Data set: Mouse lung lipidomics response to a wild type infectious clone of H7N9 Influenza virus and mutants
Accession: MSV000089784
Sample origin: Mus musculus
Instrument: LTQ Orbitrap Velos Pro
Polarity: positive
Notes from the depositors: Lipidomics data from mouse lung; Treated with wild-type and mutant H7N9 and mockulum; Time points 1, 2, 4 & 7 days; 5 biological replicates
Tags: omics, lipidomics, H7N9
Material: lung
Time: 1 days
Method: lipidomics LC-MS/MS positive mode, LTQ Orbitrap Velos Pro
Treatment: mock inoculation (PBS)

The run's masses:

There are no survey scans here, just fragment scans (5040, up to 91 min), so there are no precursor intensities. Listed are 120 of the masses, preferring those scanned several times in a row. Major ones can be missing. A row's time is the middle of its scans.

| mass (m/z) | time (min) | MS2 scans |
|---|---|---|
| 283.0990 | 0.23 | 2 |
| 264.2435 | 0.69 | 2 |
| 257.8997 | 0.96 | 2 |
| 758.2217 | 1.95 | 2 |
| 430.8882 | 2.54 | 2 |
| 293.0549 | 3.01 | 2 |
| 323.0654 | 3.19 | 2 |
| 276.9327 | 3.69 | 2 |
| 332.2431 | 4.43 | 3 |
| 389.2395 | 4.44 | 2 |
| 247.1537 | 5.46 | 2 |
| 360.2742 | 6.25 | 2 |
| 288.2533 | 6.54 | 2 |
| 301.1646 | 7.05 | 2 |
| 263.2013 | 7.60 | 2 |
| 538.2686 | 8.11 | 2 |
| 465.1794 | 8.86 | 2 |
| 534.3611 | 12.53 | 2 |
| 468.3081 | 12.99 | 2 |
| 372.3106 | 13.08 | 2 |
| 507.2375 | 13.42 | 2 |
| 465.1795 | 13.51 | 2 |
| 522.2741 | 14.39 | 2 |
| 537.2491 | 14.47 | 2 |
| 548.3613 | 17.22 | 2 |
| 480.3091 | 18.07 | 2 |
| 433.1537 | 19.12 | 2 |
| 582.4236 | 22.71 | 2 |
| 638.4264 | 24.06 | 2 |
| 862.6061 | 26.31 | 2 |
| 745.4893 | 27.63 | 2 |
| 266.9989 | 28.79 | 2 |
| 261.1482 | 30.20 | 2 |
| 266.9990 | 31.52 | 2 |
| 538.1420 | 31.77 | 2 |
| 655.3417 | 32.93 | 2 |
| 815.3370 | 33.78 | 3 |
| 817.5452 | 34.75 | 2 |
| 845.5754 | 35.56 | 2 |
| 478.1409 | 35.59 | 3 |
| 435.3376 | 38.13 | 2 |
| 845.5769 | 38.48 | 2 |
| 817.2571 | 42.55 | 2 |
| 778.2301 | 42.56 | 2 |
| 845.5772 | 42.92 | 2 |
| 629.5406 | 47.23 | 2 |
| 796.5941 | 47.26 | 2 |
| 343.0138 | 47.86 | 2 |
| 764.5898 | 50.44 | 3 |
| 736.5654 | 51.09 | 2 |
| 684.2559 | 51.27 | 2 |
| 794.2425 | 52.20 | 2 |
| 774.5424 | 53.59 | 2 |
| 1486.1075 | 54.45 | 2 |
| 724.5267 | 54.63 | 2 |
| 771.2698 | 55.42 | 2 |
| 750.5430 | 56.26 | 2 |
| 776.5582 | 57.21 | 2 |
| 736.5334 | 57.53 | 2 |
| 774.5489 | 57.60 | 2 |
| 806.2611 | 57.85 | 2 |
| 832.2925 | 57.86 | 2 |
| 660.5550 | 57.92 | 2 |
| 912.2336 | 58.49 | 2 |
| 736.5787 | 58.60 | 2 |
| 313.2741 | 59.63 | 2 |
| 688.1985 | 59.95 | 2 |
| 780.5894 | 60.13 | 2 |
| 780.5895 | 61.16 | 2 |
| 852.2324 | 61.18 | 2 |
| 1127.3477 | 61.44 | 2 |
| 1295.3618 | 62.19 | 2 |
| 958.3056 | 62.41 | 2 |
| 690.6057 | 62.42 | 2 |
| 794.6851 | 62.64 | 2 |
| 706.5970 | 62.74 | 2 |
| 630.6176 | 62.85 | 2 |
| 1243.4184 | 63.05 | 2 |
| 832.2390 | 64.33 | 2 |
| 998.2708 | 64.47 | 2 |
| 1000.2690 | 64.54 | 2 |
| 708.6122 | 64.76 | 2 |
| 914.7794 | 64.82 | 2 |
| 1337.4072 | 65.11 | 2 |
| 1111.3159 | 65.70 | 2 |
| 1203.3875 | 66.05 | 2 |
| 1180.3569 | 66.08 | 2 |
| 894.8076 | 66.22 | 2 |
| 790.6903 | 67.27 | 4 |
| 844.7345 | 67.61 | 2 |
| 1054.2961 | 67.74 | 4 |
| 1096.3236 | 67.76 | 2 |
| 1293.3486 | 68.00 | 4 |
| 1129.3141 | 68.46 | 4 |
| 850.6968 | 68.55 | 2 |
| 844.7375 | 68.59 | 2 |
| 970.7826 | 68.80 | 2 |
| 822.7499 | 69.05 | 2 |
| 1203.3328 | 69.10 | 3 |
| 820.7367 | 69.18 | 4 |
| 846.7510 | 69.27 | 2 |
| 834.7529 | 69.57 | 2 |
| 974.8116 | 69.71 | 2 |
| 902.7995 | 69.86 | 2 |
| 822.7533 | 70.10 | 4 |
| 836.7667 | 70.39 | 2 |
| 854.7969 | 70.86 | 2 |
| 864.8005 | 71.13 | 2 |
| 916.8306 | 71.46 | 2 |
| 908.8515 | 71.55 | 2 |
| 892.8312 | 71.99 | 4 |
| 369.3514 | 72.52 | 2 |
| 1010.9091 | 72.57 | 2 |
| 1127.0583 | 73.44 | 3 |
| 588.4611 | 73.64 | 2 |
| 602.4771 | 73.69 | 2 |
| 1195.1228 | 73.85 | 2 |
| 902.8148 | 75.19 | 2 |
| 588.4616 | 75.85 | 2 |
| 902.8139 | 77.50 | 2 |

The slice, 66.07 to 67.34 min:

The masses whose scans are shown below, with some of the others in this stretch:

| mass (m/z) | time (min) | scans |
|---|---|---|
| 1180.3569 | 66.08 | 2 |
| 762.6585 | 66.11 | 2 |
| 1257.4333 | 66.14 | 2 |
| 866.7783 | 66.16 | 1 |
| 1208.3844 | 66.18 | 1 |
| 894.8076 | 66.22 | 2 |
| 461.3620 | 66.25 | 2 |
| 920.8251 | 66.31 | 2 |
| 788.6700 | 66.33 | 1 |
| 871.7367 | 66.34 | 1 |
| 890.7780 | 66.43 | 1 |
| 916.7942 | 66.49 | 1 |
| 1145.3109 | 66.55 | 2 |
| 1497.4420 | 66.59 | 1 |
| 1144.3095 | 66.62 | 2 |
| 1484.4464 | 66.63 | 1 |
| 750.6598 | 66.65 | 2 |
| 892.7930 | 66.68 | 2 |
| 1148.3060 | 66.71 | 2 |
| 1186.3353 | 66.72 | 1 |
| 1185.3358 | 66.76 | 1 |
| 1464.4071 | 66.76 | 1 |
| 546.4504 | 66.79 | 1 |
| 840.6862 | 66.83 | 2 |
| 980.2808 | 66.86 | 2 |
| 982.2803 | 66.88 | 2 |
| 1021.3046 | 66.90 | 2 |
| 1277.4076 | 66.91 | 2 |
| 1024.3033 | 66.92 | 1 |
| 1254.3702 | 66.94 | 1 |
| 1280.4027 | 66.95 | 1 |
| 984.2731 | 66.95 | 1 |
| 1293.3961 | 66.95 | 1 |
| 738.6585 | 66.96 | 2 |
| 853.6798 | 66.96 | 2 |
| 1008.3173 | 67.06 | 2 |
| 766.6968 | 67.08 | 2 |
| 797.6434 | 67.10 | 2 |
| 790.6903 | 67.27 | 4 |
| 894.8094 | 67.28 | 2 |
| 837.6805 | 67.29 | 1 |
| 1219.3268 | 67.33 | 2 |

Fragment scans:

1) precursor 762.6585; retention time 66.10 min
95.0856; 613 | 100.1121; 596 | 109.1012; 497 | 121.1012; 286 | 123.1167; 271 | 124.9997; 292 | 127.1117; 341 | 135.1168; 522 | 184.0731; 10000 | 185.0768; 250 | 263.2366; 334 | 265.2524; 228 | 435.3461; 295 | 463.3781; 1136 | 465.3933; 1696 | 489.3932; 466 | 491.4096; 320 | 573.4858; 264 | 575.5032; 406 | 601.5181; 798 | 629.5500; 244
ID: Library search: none. No formula scored well. Low-mass fragments fit 135.1168 C10H15+, 100.1121 C6H14N+, 95.0856 C7H11+.

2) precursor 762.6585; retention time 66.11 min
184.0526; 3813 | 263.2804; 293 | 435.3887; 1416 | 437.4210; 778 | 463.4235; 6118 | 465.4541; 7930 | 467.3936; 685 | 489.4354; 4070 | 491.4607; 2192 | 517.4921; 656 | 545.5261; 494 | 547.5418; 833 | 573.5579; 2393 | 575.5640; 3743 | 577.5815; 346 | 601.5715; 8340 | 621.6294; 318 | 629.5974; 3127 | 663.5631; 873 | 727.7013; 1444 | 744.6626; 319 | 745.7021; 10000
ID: The ion is C47H88NO6+. A better scan would help confirm this.

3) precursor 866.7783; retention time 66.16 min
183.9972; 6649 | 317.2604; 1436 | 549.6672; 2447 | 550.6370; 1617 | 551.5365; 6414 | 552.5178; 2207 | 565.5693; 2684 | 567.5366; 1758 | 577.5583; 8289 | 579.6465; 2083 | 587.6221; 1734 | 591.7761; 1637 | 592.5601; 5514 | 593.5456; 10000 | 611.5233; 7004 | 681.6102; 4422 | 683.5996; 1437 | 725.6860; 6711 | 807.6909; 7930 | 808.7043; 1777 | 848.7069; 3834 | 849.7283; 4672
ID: Ion formula probably C53H104NO7+. Another ion of the same compound would help confirm this.

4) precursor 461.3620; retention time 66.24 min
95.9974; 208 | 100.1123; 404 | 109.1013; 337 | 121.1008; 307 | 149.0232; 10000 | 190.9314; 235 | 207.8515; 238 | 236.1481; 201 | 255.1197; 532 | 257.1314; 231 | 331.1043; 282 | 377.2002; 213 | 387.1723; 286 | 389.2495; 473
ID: C29H49O4+; most likely C29H48O4 as [M+H]+. No structure assigned. Class: Benzene and substituted derivatives.
Candidates for C29H48O4 [M+H]+, with the chance of each:
  1-O-decyl 2-O-undecyl benzene-1,2-dicarboxylate, CCCCCCCCCCCOC(=O)c1ccccc1C(=O)OCCCCCCCCCC, p=0.16
  2-henicosoxycarbonylbenzoic acid, CCCCCCCCCCCCCCCCCCCCCOC(=O)c1ccccc1C(=O)O, p=0.10
  2-O-heptan-2-yl 1-O-tetradecyl benzene-1,2-dicarboxylate, CCCCCCCCCCCCCCOC(=O)c1ccccc1C(=O)OC(C)CCCCC, p=0.03
  none of these, p=0.71
Assigned peaks:
  149.0232 = C8H5O3+

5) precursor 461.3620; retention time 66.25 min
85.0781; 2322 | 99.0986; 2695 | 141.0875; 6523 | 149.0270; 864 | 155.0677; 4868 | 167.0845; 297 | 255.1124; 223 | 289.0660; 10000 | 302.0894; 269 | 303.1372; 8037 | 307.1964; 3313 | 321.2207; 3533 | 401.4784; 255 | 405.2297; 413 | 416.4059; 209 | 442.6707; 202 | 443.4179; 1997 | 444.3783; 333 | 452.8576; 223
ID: The ion is C29H49O4+. A better scan would help confirm this. Much of the strong signal is not assigned to this ion.

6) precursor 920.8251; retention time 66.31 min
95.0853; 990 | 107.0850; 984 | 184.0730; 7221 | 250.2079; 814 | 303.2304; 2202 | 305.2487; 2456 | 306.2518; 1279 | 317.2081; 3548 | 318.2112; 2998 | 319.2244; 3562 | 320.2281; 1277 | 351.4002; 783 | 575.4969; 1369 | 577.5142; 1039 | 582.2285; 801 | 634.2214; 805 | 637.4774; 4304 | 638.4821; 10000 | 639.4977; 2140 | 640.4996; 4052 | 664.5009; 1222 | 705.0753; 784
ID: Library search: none. No formula scored well. Low-mass fragments fit 107.0850 C8H11+, 95.0853 C7H11+.

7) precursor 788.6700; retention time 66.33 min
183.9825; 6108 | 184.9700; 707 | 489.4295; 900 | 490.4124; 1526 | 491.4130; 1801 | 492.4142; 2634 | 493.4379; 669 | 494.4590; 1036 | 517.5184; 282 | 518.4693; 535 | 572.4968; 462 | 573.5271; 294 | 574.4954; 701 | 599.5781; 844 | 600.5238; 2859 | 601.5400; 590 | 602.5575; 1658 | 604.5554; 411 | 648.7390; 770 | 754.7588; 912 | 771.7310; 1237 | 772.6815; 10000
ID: Ion formula probably C47H91NNaO6+. Another ion of the same compound would help confirm this.

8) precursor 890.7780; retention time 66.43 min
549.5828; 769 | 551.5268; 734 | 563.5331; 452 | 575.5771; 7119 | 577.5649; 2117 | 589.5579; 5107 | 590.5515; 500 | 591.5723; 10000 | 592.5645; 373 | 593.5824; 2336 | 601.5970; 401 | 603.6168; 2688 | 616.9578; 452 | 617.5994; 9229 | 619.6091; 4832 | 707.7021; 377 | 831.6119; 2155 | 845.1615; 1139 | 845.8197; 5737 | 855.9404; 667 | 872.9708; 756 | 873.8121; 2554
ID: The ion is C55H104NO7+. A better scan would help confirm this.

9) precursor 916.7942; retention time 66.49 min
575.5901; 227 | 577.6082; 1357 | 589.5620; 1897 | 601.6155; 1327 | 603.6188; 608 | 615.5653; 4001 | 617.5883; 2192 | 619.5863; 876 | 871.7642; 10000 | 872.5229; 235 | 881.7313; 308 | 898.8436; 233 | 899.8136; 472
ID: The ion is C57H106NO7+. Class: Glycerolipids. A better scan would help confirm this.
Assigned peaks:
  871.7642 = C55H101NO6+•
  617.5883 = C41H77O3+

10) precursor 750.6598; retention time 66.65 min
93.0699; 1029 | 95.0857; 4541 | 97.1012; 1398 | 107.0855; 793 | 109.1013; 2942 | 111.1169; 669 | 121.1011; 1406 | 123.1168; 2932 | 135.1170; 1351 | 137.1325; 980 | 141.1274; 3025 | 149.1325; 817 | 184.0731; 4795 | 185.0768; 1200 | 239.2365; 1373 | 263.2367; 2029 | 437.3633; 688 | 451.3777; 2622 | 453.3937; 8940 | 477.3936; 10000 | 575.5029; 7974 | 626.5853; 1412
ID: triacylglycerol; TG 43:2; C46H84O6; [M+NH4]+.
Assigned peaks:
  575.5029 = C37H67O4+
  477.3936 = C30H53O4+
  453.3937 = C28H53O4+
  451.3777 = C28H51O4+
  437.3633 = C27H49O4+
  263.2367 = C18H31O+
  239.2365 = C16H31O+
  149.1325 = C11H17+
  141.1274 = C9H17O+
  137.1325 = C10H17+
  135.1170 = C10H15+
  123.1168 = C9H15+
  121.1011 = C9H13+
  111.1169 = C8H15+
  109.1013 = C8H13+
  107.0855 = C8H11+
  97.1012 = C7H13+
  95.0857 = C7H11+
  93.0699 = C7H9+

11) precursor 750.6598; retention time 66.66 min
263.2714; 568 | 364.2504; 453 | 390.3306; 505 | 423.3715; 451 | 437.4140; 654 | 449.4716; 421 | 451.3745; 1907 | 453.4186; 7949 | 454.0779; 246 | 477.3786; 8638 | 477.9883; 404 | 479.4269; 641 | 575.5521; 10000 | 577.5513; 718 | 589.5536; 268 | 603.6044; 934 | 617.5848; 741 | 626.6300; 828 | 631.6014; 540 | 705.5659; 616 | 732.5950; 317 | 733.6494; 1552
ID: The ion is C46H88NO6+. A better scan would help confirm this.

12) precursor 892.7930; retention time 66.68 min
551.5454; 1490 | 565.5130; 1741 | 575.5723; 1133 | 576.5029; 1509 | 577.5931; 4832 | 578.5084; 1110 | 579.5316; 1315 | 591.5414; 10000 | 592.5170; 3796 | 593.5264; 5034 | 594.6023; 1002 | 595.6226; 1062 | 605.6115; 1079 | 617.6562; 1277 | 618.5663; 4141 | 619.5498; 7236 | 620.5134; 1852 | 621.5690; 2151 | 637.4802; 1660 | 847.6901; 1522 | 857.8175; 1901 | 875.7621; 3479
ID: Ion formula probably C55H106NO7+. Another ion of the same compound would help confirm this.

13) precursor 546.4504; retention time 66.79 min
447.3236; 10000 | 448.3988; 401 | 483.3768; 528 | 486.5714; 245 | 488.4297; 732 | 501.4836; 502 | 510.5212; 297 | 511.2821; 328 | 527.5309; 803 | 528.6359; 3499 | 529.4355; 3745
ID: Ion formula probably C34H60NO4+. A better scan would help confirm this. Much of the strong signal is not assigned to this ion.

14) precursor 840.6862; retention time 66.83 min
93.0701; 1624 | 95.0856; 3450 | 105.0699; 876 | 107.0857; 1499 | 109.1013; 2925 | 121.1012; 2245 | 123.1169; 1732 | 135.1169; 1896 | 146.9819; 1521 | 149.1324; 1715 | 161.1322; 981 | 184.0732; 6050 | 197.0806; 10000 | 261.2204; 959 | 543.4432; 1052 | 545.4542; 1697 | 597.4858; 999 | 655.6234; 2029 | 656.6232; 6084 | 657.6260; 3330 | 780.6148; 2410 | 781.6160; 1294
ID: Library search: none. No formula scored well. Losses from the precursor: C3H9N to 781.6160. Low-mass fragments fit 161.1322 C12H17+, 149.1324 C11H17+, 135.1169 C10H15+, 123.1169 C9H15+, 121.1012 C9H13+, 109.1013 C8H13+, 107.0857 C8H11+, 105.0699 C8H9+, 95.0856 C7H11+, 93.0701 C7H9+.

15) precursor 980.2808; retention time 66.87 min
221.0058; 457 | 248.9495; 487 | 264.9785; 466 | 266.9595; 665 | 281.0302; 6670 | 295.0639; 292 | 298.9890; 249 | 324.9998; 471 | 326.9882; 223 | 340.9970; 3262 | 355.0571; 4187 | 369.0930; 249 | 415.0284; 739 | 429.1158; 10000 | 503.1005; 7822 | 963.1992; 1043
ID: Reads as siloxane background ion. A better scan would help confirm this.

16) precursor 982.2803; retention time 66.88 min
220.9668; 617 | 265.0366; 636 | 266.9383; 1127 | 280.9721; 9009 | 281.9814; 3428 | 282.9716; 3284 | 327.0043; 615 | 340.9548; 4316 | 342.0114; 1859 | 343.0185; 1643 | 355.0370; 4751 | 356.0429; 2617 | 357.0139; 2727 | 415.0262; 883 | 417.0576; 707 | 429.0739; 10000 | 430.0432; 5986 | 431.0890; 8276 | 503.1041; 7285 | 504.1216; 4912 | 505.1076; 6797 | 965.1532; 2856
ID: Reads as siloxane background ion. A better scan would help confirm this.

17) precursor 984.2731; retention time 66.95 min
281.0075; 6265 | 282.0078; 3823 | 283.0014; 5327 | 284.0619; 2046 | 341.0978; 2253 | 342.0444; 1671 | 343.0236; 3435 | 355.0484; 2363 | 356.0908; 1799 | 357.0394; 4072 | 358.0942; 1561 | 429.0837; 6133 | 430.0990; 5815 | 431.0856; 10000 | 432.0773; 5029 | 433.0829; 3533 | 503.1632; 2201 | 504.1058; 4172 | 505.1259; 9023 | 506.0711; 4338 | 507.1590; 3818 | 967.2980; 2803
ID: Reads as siloxane background ion. A better scan would help confirm this.

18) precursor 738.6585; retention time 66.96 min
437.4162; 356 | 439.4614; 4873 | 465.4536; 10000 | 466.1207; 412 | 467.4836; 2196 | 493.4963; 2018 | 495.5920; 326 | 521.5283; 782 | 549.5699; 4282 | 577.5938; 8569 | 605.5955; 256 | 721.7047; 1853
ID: The ion is C45H88NO6+. A better scan would help confirm this.
Assigned peaks:
  577.5938 = C39H77O2+
  521.5283 = C35H69O2+
  493.4963 = C33H65O2+
  467.4836 = C31H63O2+

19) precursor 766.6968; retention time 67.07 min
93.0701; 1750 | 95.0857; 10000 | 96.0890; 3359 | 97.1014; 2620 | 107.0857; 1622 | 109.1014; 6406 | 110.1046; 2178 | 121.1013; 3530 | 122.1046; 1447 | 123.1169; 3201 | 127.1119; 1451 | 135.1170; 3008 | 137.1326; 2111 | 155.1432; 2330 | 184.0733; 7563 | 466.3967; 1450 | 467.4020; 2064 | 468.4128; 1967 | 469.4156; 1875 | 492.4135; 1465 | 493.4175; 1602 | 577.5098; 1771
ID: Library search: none. No formula scored well. Low-mass fragments fit 155.1432 C10H19O+, 137.1326 C10H17+, 135.1170 C10H15+, 127.1119 C8H15O+, 123.1169 C9H15+, 121.1013 C9H13+, 109.1014 C8H13+, 107.0857 C8H11+, 97.1014 C7H13+, 95.0857 C7H11+, 93.0701 C7H9+.

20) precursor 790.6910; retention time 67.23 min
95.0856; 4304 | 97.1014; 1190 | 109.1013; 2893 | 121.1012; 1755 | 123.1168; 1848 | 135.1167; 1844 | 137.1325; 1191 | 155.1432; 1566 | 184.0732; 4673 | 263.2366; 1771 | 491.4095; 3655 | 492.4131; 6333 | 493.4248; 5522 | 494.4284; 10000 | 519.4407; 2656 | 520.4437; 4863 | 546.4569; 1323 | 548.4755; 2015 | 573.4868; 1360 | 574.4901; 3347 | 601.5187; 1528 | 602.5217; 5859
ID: [M+NH4]+ of TG 46:3, C49H88O6 (rule-based lipid annotation). Only the total of carbons and double bonds is known.
Assigned peaks:
  601.5187 = C39H69O4+
  573.4868 = C37H65O4+
  519.4407 = C33H59O4+
  493.4248 = C31H57O4+
  491.4095 = C31H55O4+
  263.2366 = C18H31O+
  155.1432 = C10H19O+
  137.1325 = C10H17+
  135.1167 = C10H15+
  123.1168 = C9H15+
  121.1012 = C9H13+
  109.1013 = C8H13+
  97.1014 = C7H13+
  95.0856 = C7H11+

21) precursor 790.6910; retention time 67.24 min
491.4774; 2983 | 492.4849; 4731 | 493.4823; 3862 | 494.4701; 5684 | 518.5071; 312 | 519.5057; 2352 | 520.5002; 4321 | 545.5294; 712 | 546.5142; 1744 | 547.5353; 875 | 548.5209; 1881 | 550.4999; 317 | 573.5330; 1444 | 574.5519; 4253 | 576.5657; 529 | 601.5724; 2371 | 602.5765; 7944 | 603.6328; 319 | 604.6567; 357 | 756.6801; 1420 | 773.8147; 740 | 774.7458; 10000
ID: Ion formula probably C49H92NO6+.

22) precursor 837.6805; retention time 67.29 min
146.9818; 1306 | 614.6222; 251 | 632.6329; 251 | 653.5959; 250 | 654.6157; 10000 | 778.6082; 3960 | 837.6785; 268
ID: Likely the lipid SM 42:1;O2 (C47H95N2O6P, [M+Na]+).
Assigned peaks:
  837.6785 = precursor
  778.6082 = C44H86NNaO6P+
  146.9818 = C2H5NaO4P+

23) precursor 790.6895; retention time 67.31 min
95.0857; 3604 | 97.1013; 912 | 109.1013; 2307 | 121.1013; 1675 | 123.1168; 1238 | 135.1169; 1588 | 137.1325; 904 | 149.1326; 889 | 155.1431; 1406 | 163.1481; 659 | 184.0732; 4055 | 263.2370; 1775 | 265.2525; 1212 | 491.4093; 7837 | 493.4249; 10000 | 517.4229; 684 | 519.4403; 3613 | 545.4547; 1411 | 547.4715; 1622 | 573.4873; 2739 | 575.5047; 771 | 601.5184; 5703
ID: Lipid: TG 46:3 (C49H88O6, [M+NH4]+). Only the total of carbons and double bonds is known.
Assigned peaks:
  601.5184 = C39H69O4+
  575.5047 = C37H67O4+
  573.4873 = C37H65O4+
  547.4715 = C35H63O4+
  545.4547 = C35H61O4+
  519.4403 = C33H59O4+
  493.4249 = C31H57O4+
  491.4093 = C31H55O4+
  265.2525 = C18H33O+
  263.2370 = C18H31O+
  163.1481 = C12H19+
  155.1431 = C10H19O+
  149.1326 = C11H17+
  137.1325 = C10H17+
  135.1169 = C10H15+
  123.1168 = C9H15+
  121.1013 = C9H13+
  109.1013 = C8H13+
  97.1013 = C7H13+
  95.0857 = C7H11+

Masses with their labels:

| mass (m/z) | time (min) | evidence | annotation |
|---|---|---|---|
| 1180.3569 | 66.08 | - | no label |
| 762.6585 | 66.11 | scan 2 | probably C47H88NO6+ |
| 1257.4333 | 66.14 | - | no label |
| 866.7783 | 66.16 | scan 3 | tentatively C53H104NO7+ |
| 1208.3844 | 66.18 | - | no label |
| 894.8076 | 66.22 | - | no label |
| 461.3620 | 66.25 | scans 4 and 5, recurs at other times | probably C29H48O4 [M+H]+ (perhaps background, or a peak's tail) |
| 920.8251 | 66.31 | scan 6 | no label |
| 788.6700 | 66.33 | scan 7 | tentatively C47H91NNaO6+ |
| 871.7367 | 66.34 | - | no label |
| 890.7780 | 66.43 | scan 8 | probably C55H104NO7+ |
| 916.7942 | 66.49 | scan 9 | probably C57H106NO7+ |
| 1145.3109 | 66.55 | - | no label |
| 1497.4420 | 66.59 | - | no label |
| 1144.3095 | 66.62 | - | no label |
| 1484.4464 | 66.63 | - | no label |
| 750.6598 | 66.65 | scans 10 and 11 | TG 43:2, C46H84O6 [M+NH4]+ |
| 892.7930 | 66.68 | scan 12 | tentatively C55H106NO7+ |
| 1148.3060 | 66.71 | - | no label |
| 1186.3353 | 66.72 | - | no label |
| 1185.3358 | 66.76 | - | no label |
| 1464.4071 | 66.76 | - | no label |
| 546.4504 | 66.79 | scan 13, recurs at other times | tentatively C34H60NO4+ (the spectrum may be mixed) (perhaps background, or a peak's tail) |
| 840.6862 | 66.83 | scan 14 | no label |
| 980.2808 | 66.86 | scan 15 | probably a siloxane background ion |
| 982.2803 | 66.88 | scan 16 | probably a siloxane background ion |
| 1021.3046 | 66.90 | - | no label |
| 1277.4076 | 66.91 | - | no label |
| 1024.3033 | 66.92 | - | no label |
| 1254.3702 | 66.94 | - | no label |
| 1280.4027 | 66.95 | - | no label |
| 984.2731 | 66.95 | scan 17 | probably a siloxane background ion |
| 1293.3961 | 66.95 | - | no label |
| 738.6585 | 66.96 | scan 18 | probably C45H88NO6+ |
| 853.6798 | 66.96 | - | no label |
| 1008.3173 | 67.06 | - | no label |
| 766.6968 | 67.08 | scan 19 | no label |
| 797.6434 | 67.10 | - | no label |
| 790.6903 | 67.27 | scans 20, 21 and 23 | TG 46:3, C49H88O6 [M+NH4]+ |
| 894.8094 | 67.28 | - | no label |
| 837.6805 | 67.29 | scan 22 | likely SM 42:1;O2, C47H95N2O6P [M+Na]+ |
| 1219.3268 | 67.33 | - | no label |